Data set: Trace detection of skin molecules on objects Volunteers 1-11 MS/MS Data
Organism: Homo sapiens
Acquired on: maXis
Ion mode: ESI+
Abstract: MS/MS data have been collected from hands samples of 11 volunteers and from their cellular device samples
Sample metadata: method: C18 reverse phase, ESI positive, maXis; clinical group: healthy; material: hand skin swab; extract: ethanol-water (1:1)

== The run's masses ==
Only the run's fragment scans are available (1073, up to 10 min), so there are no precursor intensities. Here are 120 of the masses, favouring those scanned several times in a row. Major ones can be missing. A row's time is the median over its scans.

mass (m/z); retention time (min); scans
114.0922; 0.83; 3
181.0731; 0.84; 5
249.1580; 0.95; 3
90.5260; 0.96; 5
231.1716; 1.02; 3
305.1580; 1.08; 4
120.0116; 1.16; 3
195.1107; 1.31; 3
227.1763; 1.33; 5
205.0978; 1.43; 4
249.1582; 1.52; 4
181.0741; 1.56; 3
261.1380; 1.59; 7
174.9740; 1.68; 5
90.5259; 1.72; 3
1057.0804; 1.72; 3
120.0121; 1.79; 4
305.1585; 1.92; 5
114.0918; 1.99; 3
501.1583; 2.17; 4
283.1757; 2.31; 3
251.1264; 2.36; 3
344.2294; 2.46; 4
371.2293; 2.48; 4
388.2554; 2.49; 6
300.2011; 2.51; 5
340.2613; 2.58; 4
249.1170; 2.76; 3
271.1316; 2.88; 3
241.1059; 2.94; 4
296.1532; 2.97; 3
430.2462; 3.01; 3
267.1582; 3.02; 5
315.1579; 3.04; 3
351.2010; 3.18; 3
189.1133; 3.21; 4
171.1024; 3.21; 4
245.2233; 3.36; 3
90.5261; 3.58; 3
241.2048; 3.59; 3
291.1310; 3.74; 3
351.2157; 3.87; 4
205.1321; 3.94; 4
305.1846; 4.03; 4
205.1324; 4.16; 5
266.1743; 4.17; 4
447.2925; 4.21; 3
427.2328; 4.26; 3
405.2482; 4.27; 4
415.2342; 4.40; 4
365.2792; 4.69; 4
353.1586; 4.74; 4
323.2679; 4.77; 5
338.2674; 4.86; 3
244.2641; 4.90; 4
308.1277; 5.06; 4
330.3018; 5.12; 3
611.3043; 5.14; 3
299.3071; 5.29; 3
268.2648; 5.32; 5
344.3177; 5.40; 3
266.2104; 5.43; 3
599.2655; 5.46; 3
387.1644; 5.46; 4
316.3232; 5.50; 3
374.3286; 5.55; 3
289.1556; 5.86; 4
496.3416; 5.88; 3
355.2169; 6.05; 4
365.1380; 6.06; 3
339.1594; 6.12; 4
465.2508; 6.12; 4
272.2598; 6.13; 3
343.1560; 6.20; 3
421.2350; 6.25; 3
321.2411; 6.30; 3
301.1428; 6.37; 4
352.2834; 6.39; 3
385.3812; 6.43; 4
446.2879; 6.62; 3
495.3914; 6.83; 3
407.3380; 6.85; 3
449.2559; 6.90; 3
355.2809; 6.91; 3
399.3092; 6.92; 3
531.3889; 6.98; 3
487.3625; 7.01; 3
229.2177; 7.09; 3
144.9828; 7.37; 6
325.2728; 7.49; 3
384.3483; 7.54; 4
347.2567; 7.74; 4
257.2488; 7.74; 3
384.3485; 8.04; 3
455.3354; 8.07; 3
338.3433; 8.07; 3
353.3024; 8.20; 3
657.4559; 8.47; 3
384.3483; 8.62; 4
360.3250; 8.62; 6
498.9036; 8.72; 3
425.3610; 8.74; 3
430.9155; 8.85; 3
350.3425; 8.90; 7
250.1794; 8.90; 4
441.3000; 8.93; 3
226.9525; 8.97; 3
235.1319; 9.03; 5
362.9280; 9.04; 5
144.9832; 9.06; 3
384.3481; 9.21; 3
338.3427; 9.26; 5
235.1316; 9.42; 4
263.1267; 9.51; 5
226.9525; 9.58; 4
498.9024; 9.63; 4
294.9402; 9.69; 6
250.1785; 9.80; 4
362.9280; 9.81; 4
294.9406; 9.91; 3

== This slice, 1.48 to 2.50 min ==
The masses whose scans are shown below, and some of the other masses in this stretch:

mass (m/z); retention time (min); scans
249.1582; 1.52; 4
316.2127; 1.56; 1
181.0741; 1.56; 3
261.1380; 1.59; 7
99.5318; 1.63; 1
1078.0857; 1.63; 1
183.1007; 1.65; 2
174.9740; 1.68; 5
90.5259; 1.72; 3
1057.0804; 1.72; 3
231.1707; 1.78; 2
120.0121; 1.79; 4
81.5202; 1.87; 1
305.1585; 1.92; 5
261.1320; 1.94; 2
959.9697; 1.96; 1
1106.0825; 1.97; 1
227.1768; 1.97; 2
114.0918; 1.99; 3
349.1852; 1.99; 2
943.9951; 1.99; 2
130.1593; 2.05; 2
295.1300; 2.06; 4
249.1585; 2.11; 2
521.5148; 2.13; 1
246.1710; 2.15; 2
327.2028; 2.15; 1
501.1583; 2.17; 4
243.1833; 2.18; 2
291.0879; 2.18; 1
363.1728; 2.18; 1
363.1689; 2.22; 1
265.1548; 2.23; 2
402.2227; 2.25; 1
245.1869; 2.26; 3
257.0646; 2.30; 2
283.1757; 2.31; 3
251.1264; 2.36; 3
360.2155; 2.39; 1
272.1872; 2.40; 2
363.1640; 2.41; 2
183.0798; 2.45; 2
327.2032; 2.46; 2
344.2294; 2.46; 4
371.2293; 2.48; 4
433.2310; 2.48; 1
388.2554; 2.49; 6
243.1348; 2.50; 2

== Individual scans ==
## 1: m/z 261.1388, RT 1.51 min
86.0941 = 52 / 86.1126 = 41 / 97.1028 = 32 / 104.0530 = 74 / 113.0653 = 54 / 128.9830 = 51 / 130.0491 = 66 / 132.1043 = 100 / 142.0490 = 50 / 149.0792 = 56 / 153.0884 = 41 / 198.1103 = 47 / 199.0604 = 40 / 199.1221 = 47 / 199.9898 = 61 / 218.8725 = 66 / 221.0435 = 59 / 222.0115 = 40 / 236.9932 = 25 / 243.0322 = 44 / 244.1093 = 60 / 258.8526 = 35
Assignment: Losses from the precursor: NH3 to 244.1093.

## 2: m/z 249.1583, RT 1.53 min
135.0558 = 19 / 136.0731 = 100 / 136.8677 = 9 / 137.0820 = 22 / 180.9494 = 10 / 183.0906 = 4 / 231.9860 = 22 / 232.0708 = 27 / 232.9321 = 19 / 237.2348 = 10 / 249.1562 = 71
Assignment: Ion formula probably C12H22N2NaO2+. Another ion of the same compound would help confirm this.
Peak formulas, by exact mass: m/z 136.0731 C6H11NNaO+; m/z 249.1562 precursor

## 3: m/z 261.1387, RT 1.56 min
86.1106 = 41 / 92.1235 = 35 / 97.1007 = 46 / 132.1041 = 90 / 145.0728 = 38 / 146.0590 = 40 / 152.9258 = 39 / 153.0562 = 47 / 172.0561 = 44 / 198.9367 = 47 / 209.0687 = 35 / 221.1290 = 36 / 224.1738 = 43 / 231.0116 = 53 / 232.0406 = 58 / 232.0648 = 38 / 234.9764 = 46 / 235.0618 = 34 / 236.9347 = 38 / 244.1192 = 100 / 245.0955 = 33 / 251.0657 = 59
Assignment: By mass alone: 97.1007 C7H13+.

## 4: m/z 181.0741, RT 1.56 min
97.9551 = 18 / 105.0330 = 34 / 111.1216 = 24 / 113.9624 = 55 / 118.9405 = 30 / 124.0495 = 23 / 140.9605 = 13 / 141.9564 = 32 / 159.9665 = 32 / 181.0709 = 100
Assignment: Ion formula probably C7H9N4O2+. The call may need more than this one scan. Some main peaks are unassigned, so the spectrum may be mixed.

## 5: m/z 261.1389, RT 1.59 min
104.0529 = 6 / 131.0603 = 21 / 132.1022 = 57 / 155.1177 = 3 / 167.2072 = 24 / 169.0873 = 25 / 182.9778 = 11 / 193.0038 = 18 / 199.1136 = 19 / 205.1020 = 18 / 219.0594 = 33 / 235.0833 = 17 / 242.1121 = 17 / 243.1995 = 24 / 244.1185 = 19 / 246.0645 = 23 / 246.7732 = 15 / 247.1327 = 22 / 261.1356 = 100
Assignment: By mass alone: 132.1022 C6H14NO2+, 131.0603 C8H7N2+.

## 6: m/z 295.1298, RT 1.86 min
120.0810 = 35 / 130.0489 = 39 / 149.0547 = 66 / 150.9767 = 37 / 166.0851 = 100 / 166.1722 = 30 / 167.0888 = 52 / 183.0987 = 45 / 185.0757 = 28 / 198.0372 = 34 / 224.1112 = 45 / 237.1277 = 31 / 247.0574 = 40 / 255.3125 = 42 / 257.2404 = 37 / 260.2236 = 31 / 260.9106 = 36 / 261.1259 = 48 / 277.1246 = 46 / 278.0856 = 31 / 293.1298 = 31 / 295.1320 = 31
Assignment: Ion formula probably C14H19N2O5+. A better scan would help confirm this.

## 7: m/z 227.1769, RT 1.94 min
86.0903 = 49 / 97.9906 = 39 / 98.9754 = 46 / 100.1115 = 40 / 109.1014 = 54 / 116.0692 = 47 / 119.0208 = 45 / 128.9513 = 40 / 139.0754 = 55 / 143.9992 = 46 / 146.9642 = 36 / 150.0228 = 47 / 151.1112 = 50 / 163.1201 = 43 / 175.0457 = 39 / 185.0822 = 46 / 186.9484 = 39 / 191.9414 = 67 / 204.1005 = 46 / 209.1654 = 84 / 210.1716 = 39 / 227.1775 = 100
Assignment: Losses from the precursor: H2O to 209.1654. By mass alone: 109.1014 C8H13+.

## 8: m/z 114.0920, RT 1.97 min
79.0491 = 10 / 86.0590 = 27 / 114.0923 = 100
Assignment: C6H12NO+; most likely C6H11NO as [M+H]+. No structure assigned. A better scan would help confirm this.
Possible structures for C6H11NO [M+H]+ (probability): 1-Ethyl-2-pyrrolidinone, CCN1CCCC1=O (22%); 1-(azetidin-1-yl)propan-2-one, CC(=O)CN1CCC1 (3%); other (75%)
Peak formulas, by exact mass: m/z 86.0590 C4H8NO+ (C2H4 lost); m/z 114.0923 precursor

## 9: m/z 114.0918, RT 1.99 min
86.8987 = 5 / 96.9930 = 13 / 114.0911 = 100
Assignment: Composition C6H12NO+; not identified further. A better scan would help confirm this.

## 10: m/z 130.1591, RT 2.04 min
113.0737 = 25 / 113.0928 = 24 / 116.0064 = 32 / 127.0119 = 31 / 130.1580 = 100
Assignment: Ion formula probably C8H20N+. A better scan would help confirm this. Some main peaks are unassigned, so the spectrum may be mixed.

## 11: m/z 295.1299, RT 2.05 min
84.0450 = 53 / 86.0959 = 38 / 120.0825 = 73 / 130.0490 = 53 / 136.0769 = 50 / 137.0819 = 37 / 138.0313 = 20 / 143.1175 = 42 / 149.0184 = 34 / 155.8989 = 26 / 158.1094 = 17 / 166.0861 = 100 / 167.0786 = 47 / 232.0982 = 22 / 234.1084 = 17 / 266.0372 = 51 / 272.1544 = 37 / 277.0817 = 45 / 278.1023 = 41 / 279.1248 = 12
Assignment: Losses from the precursor: C5H7NO3 to 166.0861. By mass alone: 86.0959 C5H12N+, 84.0450 C4H6NO+. Possible markers: 86.0959 (leucine or isoleucine immonium), 84.0450 (glutamate or glutamine fragment).

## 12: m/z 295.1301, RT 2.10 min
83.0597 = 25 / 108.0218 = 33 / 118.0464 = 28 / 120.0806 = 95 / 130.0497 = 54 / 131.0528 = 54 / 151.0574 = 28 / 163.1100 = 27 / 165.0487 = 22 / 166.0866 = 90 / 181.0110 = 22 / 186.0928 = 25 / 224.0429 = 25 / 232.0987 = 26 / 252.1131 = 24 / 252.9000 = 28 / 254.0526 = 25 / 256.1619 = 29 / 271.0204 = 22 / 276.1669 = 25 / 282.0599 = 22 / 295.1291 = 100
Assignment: C14H19N2O5+; most likely C14H18N2O5 as [M+H]+. No structure assigned.

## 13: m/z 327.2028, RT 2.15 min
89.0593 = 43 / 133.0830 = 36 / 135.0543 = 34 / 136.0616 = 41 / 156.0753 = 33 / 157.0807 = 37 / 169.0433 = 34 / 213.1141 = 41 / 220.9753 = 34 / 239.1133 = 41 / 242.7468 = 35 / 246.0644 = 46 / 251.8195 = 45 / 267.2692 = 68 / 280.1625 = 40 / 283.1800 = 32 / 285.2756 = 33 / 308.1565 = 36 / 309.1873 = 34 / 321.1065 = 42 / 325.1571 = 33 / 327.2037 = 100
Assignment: Ion formula probably C14H31O8+. Some main peaks are unassigned, so the spectrum may be mixed.

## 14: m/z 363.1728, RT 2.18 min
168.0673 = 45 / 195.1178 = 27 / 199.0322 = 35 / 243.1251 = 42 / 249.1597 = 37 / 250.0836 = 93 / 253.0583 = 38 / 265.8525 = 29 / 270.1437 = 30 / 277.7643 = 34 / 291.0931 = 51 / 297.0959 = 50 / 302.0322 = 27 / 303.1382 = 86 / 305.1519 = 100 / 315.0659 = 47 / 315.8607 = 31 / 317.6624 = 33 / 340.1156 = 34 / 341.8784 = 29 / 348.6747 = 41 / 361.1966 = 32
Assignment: C22H23N2O3+; most likely C22H22N2O3 as [M+H]+. No structure assigned. Some main peaks are unassigned, so the spectrum may be mixed.

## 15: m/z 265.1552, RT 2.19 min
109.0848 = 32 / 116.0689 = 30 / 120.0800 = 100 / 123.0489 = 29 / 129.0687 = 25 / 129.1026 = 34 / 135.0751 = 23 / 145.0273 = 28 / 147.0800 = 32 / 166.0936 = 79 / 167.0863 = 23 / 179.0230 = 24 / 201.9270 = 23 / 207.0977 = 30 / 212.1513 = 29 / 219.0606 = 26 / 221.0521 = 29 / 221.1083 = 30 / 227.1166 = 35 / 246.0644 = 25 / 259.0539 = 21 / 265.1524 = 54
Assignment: By mass alone: 129.1026 C6H13N2O+, 120.0800 C8H10N+. Possible markers: 120.0800 (phenylalanine immonium).

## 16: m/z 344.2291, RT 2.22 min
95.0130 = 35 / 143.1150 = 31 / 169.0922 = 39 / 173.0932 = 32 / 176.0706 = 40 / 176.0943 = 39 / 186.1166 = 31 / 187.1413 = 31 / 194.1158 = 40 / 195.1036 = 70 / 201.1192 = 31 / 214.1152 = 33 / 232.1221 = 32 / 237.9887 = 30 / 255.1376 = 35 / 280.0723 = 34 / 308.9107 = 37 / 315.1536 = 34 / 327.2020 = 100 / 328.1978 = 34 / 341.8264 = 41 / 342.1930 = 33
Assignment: By mass alone: 95.0130 C5H3O2+.

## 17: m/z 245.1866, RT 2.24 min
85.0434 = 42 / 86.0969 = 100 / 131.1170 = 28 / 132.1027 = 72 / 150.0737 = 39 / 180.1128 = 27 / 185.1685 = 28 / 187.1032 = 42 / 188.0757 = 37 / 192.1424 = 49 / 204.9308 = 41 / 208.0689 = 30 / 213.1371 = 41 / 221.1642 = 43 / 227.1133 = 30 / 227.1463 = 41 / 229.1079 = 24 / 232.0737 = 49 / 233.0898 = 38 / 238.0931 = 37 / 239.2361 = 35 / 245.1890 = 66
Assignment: By mass alone: 132.1027 C6H14NO2+, 86.0969 C5H12N+. Possible markers: 86.0969 (leucine or isoleucine immonium).

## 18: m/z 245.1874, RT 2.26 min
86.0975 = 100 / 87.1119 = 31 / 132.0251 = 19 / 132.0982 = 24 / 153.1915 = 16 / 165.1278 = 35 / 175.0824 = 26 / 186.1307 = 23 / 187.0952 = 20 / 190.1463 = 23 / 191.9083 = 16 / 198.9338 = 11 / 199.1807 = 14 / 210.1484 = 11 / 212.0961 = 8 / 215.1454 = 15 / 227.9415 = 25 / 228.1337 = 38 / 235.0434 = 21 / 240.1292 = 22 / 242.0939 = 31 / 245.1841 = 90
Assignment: Ion formula probably C12H25N2O3+.

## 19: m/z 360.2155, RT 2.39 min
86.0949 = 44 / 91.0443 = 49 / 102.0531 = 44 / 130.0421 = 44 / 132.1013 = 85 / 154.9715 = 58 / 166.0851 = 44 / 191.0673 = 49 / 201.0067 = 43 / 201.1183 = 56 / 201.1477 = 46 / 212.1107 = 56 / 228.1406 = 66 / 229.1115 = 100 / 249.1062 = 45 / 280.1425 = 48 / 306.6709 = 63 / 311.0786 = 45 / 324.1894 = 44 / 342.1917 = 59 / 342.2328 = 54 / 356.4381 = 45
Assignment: Ion formula probably C16H30N3O6+. The call may need more than this one scan.

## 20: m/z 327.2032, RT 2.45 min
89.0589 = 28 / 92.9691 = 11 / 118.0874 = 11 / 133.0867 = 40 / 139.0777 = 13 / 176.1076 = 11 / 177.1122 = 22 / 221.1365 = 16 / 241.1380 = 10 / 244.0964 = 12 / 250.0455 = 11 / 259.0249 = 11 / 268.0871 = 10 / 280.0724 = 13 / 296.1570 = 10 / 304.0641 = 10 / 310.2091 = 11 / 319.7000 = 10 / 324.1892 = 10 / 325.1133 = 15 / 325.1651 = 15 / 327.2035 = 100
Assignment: [M+H]+ of C14H30O8; best candidate, uncertain: heptaethylene glycol, OCCOCCOCCOCCOCCOCCOCCO.

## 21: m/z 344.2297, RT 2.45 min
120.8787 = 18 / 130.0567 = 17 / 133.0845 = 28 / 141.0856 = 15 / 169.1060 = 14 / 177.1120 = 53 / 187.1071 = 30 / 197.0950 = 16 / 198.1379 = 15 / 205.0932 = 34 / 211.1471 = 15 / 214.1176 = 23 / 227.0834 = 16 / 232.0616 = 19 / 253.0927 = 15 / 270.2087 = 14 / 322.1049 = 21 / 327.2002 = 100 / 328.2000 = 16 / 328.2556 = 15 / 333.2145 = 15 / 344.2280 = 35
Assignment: Appears at about the same time as scan 20, and the two masses fit one molecule, C14H30O8, as [M+H]+ there and [M+NH4]+ here. The ion is then C14H34NO8+.

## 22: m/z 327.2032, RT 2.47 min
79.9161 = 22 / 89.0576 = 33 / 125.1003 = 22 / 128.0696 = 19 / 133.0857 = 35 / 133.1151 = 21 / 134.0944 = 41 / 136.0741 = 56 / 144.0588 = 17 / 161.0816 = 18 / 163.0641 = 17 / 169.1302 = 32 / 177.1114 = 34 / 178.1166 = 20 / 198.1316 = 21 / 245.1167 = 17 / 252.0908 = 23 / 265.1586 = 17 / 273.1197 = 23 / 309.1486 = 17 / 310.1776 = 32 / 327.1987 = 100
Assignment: Composition C14H31O8+; not identified further. A better scan would help confirm this. Some main peaks are unassigned, so the spectrum may be mixed.

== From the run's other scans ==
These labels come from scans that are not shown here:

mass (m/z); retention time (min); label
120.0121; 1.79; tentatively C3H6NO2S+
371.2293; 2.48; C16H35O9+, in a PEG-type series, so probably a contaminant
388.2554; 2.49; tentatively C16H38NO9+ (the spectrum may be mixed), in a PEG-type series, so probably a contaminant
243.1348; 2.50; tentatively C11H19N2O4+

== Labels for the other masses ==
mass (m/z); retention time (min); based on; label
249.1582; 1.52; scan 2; tentatively C12H22N2NaO2+
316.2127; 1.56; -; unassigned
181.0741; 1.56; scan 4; tentatively C7H9N4O2+ (the spectrum may be mixed)
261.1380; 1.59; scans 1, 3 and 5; unassigned
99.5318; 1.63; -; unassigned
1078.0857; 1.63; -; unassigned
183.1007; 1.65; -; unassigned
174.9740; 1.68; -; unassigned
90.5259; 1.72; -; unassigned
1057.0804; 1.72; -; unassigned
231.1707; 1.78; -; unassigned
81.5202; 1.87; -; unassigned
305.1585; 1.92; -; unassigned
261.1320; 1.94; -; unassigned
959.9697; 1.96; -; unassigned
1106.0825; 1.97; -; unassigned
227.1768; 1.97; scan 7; unassigned
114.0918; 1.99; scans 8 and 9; probably C6H11NO [M+H]+
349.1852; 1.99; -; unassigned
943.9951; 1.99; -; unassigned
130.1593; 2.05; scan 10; tentatively C8H20N+ (the spectrum may be mixed)
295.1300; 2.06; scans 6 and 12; probably C14H18N2O5 [M+H]+
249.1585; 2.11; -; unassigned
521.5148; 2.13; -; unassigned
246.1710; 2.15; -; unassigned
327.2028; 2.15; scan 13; tentatively C14H31O8+ (the spectrum may be mixed), in a PEG-type series, so probably a contaminant
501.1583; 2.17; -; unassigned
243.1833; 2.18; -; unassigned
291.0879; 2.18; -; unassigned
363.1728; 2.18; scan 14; probably C22H22N2O3 [M+H]+ (the spectrum may be mixed)
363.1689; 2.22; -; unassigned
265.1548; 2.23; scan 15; unassigned
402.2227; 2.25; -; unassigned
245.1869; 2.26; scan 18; tentatively C12H25N2O3+
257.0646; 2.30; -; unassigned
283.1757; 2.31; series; probably an ethoxylated polymer, one of a series with steps of C2H4O
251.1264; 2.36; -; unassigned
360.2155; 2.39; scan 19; tentatively C16H30N3O6+
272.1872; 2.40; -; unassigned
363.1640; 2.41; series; probably an ethoxylated polymer, one of a series with steps of C2H4O
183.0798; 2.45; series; probably an ethoxylated polymer, one of a series with steps of C2H4O
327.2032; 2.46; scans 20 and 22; tentatively heptaethylene glycol, C14H30O8 [M+H]+, usually a lab contaminant
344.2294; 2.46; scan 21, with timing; probably [M+NH4]+ of the molecule that gives 327.2032 (tentatively heptaethylene glycol), usually a lab contaminant
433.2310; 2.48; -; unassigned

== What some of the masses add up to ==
- At 2.46 min, 2 masses probably come from one molecule, tentatively heptaethylene glycol (C14H30O8), usually a lab contaminant: 327.2032 [M+H]+ and 344.2294 [M+NH4]+.